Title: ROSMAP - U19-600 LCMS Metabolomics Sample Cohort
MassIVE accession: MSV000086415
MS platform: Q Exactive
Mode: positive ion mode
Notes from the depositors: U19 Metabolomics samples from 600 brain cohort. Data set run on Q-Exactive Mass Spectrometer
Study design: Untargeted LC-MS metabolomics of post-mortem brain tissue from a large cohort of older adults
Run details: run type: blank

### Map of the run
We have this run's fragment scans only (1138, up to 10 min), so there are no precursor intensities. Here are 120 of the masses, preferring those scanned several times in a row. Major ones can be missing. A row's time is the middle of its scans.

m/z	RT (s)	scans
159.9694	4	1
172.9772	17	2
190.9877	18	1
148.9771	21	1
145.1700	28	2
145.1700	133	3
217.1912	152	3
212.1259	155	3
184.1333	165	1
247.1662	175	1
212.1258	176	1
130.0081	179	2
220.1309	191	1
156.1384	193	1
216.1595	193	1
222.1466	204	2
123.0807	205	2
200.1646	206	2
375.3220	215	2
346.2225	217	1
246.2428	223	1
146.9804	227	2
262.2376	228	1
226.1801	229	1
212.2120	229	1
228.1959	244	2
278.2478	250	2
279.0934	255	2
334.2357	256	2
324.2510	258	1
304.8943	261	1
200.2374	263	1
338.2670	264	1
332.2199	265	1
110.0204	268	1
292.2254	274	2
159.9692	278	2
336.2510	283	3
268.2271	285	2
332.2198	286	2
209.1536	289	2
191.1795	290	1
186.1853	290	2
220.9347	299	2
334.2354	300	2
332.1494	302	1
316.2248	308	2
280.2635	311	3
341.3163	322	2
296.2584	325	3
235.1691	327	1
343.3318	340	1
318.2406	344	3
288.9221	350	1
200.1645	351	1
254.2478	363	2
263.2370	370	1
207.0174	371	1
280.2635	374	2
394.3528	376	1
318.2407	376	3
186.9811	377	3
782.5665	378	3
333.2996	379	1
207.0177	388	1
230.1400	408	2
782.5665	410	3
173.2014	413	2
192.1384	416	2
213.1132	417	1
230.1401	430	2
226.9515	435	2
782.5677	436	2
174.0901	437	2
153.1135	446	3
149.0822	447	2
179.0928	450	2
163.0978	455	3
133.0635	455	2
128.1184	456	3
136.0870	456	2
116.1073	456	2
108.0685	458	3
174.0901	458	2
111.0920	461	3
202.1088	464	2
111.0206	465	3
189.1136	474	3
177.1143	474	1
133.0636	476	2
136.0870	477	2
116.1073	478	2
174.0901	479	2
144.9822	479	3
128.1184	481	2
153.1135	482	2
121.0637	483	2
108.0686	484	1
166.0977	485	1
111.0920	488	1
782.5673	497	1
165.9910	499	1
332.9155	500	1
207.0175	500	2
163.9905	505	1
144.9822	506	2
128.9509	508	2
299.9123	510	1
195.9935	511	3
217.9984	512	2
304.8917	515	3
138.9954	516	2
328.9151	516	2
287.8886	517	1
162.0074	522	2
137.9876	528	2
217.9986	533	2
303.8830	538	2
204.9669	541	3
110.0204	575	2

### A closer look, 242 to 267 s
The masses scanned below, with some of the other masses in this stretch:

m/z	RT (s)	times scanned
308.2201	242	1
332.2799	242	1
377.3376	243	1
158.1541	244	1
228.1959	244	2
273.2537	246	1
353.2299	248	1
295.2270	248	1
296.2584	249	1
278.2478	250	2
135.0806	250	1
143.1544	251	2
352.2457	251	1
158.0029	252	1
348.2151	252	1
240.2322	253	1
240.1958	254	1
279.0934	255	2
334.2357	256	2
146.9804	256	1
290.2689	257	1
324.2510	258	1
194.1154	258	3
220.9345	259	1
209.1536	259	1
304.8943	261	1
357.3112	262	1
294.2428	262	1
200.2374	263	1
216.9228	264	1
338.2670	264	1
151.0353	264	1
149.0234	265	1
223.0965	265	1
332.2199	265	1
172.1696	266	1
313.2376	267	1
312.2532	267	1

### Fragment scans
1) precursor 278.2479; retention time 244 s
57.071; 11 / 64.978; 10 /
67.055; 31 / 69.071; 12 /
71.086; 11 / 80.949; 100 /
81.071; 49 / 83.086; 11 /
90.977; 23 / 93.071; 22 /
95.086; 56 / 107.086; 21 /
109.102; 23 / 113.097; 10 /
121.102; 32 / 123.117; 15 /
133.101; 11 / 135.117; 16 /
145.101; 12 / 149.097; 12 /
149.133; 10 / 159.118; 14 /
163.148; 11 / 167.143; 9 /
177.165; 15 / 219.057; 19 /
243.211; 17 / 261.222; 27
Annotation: Ion formula C18H32NO+; adduct and structure open.
Peak formulas, by exact mass:
57.071: C4H9+
67.055: C5H7+
69.071: C5H9+
71.086: C5H11+
81.071: C6H9+
83.086: C6H11+
93.071: C7H9+
95.086: C7H11+
107.086: C8H11+
109.102: C8H13+
113.097: C7H13O+
121.102: C9H13+
123.117: C9H15+
133.101: C10H13+
135.117: C10H15+
145.101: C11H13+
149.097: C10H13O+
149.133: C11H17+
163.148: C12H19+
167.143: C11H19O+
177.165: C13H21+
243.211: C18H27+ (loss of H2O + NH3)
261.222: C18H29O+ (loss of NH3)

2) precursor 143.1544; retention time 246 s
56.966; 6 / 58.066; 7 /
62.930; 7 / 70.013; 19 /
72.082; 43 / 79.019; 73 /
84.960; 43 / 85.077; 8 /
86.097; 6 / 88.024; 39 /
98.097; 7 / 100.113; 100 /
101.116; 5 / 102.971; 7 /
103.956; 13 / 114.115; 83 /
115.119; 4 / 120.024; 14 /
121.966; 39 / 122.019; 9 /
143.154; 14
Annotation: C8H19N2+; most likely C8H18N2 as [M+H]+. No structure assigned. Much of the strong signal is not assigned to this ion.

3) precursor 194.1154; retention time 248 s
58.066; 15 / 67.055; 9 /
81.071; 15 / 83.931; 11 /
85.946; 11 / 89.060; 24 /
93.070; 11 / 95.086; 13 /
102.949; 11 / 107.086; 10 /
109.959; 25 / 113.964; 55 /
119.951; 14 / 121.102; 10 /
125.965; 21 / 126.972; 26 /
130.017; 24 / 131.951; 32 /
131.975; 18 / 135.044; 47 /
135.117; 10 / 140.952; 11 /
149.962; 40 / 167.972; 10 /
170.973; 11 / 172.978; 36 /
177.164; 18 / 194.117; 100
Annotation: Likely inorganic or metal-containing ion. This scan alone may not settle the call.

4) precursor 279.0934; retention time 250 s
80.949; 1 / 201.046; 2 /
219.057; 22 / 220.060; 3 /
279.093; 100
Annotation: Ion formula probably C18H16OP+.

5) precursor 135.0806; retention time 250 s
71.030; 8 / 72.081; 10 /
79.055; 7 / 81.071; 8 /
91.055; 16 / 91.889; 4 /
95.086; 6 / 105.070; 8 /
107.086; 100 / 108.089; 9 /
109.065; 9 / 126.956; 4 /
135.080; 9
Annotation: C9H11O+; most likely C9H10O as [M+H]+. No structure assigned.
Peak formulas, by exact mass:
79.055: C6H7+ (loss of C3H4O)
81.071: C6H9+ (loss of C3H2O)
91.055: C7H7+ (loss of C2H4O)
105.070: C8H9+ (loss of CH2O)
107.086: C8H11+ (loss of CO)
109.065: C7H9O+ (loss of C2H2)
135.080: precursor
Ranked candidates for C9H10O [M+H]+:
3,4-Dimethylbenzaldehyde, Cc1ccc(C=O)cc1C (0.15)
2,4-Dimethylbenzaldehyde, Cc1ccc(C=O)c(C)c1 (0.07)
3,5-Dimethylbenzaldehyde, Cc1cc(C)cc(C=O)c1 (0.04)
something else (0.74)

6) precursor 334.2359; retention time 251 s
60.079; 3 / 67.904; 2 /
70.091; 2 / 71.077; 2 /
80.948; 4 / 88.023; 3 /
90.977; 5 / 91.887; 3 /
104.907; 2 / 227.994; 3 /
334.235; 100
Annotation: Ion formula probably C18H33NNaO3+. This scan alone may not settle the call.

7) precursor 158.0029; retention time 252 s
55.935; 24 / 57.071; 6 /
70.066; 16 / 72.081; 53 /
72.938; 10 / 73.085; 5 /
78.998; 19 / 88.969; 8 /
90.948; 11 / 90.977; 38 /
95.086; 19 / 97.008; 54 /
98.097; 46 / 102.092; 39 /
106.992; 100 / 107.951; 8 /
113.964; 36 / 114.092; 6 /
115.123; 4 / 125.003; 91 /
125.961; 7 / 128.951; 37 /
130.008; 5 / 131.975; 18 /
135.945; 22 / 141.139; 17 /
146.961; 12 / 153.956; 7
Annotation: No confident formula. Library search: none.

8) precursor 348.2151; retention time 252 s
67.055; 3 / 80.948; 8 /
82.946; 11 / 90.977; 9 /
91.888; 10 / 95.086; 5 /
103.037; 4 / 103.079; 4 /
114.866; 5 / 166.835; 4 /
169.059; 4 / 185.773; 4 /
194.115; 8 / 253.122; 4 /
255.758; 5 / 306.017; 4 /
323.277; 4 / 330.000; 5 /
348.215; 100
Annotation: Ion formula probably C18H31NNaO4+. This scan alone may not settle the call.

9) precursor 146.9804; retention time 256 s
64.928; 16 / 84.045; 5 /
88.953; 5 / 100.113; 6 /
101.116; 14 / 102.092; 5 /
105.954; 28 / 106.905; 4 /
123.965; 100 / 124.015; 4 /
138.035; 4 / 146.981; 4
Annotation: Likely inorganic or metal-containing ion.

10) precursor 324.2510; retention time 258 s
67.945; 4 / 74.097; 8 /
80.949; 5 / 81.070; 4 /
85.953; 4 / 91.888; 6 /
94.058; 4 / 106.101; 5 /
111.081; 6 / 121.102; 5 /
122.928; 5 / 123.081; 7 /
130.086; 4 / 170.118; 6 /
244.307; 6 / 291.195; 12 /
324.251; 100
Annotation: Ion formula probably C17H35NNaO3+. This ion alone may not settle the call.

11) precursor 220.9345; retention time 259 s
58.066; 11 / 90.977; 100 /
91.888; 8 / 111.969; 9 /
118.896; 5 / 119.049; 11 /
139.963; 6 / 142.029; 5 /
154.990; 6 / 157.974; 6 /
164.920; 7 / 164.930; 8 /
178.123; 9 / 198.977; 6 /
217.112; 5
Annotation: Likely inorganic or metal-containing ion.

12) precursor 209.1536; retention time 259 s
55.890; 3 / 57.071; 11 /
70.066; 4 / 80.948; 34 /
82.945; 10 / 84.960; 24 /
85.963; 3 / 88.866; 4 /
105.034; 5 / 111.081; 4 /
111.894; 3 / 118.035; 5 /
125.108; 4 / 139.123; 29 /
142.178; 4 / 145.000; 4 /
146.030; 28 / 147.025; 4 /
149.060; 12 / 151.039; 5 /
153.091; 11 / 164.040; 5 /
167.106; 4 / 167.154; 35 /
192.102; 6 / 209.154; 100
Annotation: Losses from the precursor: C3H6 to 167.106, C4H8 to 153.091. Fragments with one fitting formula: 167.154 C10H19N2+, 139.123 C8H15N2+, 111.081 C7H11O+. No confident formula. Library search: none.

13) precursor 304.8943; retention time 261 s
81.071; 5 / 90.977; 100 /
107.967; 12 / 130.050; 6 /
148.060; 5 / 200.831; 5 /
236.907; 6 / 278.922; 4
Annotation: Likely inorganic or metal-containing ion. This scan alone may not settle the call.

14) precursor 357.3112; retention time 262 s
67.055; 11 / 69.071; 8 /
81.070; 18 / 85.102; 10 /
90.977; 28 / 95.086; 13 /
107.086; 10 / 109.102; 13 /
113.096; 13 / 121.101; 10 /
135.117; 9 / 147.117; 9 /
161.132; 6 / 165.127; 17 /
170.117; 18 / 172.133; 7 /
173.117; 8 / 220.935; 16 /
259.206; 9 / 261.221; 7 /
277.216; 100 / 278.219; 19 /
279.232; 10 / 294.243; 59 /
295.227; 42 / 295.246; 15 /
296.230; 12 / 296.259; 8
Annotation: Ion formula probably C20H41N2O3+. This ion alone may not settle the call. Much of the strong signal is not assigned to this ion.

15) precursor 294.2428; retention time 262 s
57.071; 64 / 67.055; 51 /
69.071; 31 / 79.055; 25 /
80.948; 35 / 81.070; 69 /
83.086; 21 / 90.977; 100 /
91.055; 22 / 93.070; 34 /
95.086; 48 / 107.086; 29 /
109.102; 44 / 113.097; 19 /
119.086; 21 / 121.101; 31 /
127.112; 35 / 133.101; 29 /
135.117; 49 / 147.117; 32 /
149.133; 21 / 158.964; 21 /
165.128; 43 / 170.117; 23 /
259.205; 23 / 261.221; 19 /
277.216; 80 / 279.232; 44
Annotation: Ion formula probably C18H32NO2+.
Peak formulas, by exact mass:
57.071: C4H9+
67.055: C5H7+
69.071: C5H9+
79.055: C6H7+
81.070: C6H9+
83.086: C6H11+
91.055: C7H7+
93.070: C7H9+
95.086: C7H11+
107.086: C8H11+
109.102: C8H13+
113.097: C7H13O+
119.086: C9H11+
121.101: C9H13+
127.112: C8H15O+
133.101: C10H13+
135.117: C10H15+
147.117: C11H15+
149.133: C11H17+
165.128: C11H17O+
170.117: C9H16NO2+
277.216: C18H29O2+ (loss of NH3)

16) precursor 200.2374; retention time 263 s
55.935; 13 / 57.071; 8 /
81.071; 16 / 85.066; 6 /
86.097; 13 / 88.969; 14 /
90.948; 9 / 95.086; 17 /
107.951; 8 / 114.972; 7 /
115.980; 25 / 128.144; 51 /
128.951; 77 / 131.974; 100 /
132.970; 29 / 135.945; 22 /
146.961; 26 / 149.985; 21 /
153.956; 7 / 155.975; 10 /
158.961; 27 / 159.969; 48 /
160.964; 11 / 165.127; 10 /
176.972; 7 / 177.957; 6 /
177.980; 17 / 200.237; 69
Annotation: Ion formula probably C13H30N+. Much of the strong signal is not assigned to this ion.

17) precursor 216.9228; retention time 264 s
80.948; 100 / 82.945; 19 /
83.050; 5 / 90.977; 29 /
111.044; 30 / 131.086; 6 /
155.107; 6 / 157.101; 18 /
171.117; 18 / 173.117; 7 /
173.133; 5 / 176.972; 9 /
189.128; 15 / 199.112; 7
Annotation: Likely salt cluster ion: C2H2O4ClNa4+.

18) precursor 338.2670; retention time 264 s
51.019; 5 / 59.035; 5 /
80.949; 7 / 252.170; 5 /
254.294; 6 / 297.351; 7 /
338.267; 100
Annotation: Ion formula C18H37NNaO3+; adduct and structure open. This ion alone may not settle the call.

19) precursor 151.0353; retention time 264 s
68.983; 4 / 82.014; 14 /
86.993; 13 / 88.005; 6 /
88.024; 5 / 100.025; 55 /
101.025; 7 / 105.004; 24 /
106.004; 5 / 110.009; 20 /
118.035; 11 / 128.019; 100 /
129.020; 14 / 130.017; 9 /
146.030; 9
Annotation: Likely magnesium adduct ion: MgC5H7N2O2+.

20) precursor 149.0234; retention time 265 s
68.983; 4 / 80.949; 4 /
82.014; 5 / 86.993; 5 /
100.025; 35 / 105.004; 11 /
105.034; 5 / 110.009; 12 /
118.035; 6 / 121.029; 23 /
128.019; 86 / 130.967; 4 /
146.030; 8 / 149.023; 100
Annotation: Ion formula C8H5O3+; adduct and structure open. Possibly formed in the source. Much of the strong signal is not assigned to this ion.

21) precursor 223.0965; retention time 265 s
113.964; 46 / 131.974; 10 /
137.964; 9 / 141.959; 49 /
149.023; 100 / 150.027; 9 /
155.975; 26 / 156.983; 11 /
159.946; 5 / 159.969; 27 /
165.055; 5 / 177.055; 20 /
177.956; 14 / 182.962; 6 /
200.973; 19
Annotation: Best structure, with high confidence: Diethyl phthalate, CCOC(=O)c1ccccc1C(=O)OCC (C12H14O4, [M+H]+). Much of the strong signal is not assigned to this ion.

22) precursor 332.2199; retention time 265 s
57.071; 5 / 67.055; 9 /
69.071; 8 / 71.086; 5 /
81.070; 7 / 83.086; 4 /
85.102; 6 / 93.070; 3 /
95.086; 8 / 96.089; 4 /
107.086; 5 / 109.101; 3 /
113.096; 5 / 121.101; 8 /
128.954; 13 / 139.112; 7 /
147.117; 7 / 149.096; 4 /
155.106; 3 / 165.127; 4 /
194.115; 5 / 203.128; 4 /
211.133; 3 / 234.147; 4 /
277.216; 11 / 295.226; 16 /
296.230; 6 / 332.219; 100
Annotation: Ion formula probably C18H31NNaO3+. This scan alone may not settle the call.
Peak formulas, by exact mass:
57.071: C4H9+
67.055: C5H7+
69.071: C5H9+
71.086: C5H11+
81.070: C6H9+
83.086: C6H11+
85.102: C6H13+
93.070: C7H9+
95.086: C7H11+
107.086: C8H11+
109.101: C8H13+
113.096: C7H13O+
121.101: C9H13+
139.112: C9H15O+
147.117: C11H15+
149.096: C10H13O+
155.106: C9H15O2+
165.127: C11H17O+
194.115: C9H17NNaO2+
211.133: C12H19O3+
234.147: C12H21NNaO2+ (loss of C6H10O)
277.216: C18H29O2+ (loss of H2NNaO)
332.219: precursor

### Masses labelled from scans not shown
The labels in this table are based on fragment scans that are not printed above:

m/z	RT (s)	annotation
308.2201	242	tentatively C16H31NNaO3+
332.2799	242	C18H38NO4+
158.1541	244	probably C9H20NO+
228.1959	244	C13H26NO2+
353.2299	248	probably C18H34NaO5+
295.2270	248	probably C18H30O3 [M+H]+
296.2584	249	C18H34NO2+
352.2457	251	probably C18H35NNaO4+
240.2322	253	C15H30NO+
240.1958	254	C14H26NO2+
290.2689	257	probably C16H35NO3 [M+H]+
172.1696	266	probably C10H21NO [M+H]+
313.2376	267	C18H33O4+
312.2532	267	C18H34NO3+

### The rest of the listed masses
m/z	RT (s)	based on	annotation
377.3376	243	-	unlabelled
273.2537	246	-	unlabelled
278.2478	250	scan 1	C18H32NO+
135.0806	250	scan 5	probably C9H10O [M+H]+
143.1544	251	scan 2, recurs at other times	probably C8H18N2 [M+H]+ (the spectrum may be mixed) (perhaps background, or a peak's tail)
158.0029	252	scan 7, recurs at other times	unlabelled (perhaps background, or a peak's tail)
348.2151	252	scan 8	tentatively C18H31NNaO4+
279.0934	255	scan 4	tentatively C18H16OP+
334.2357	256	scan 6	tentatively C18H33NNaO3+
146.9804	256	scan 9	probably an inorganic or metal-containing ion
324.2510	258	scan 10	tentatively C17H35NNaO3+
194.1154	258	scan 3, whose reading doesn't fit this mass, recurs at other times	unlabelled (perhaps background, or a peak's tail)
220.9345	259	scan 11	probably an inorganic or metal-containing ion
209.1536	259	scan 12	unlabelled
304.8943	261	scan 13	probably an inorganic or metal-containing ion
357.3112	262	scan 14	tentatively C20H41N2O3+ (the spectrum may be mixed)
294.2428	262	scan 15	tentatively C18H32NO2+
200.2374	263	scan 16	tentatively C13H30N+ (the spectrum may be mixed)
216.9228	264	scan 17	probably a salt cluster ion
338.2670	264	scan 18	probably C18H37NNaO3+
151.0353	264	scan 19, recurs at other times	probably a magnesium adduct ion (perhaps background, or a peak's tail)
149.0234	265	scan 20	probably C8H5O3+ (the spectrum may be mixed)
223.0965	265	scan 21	likely Diethyl phthalate, C12H14O4 [M+H]+ (the spectrum may be mixed), usually a lab contaminant
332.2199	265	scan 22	tentatively C18H31NNaO3+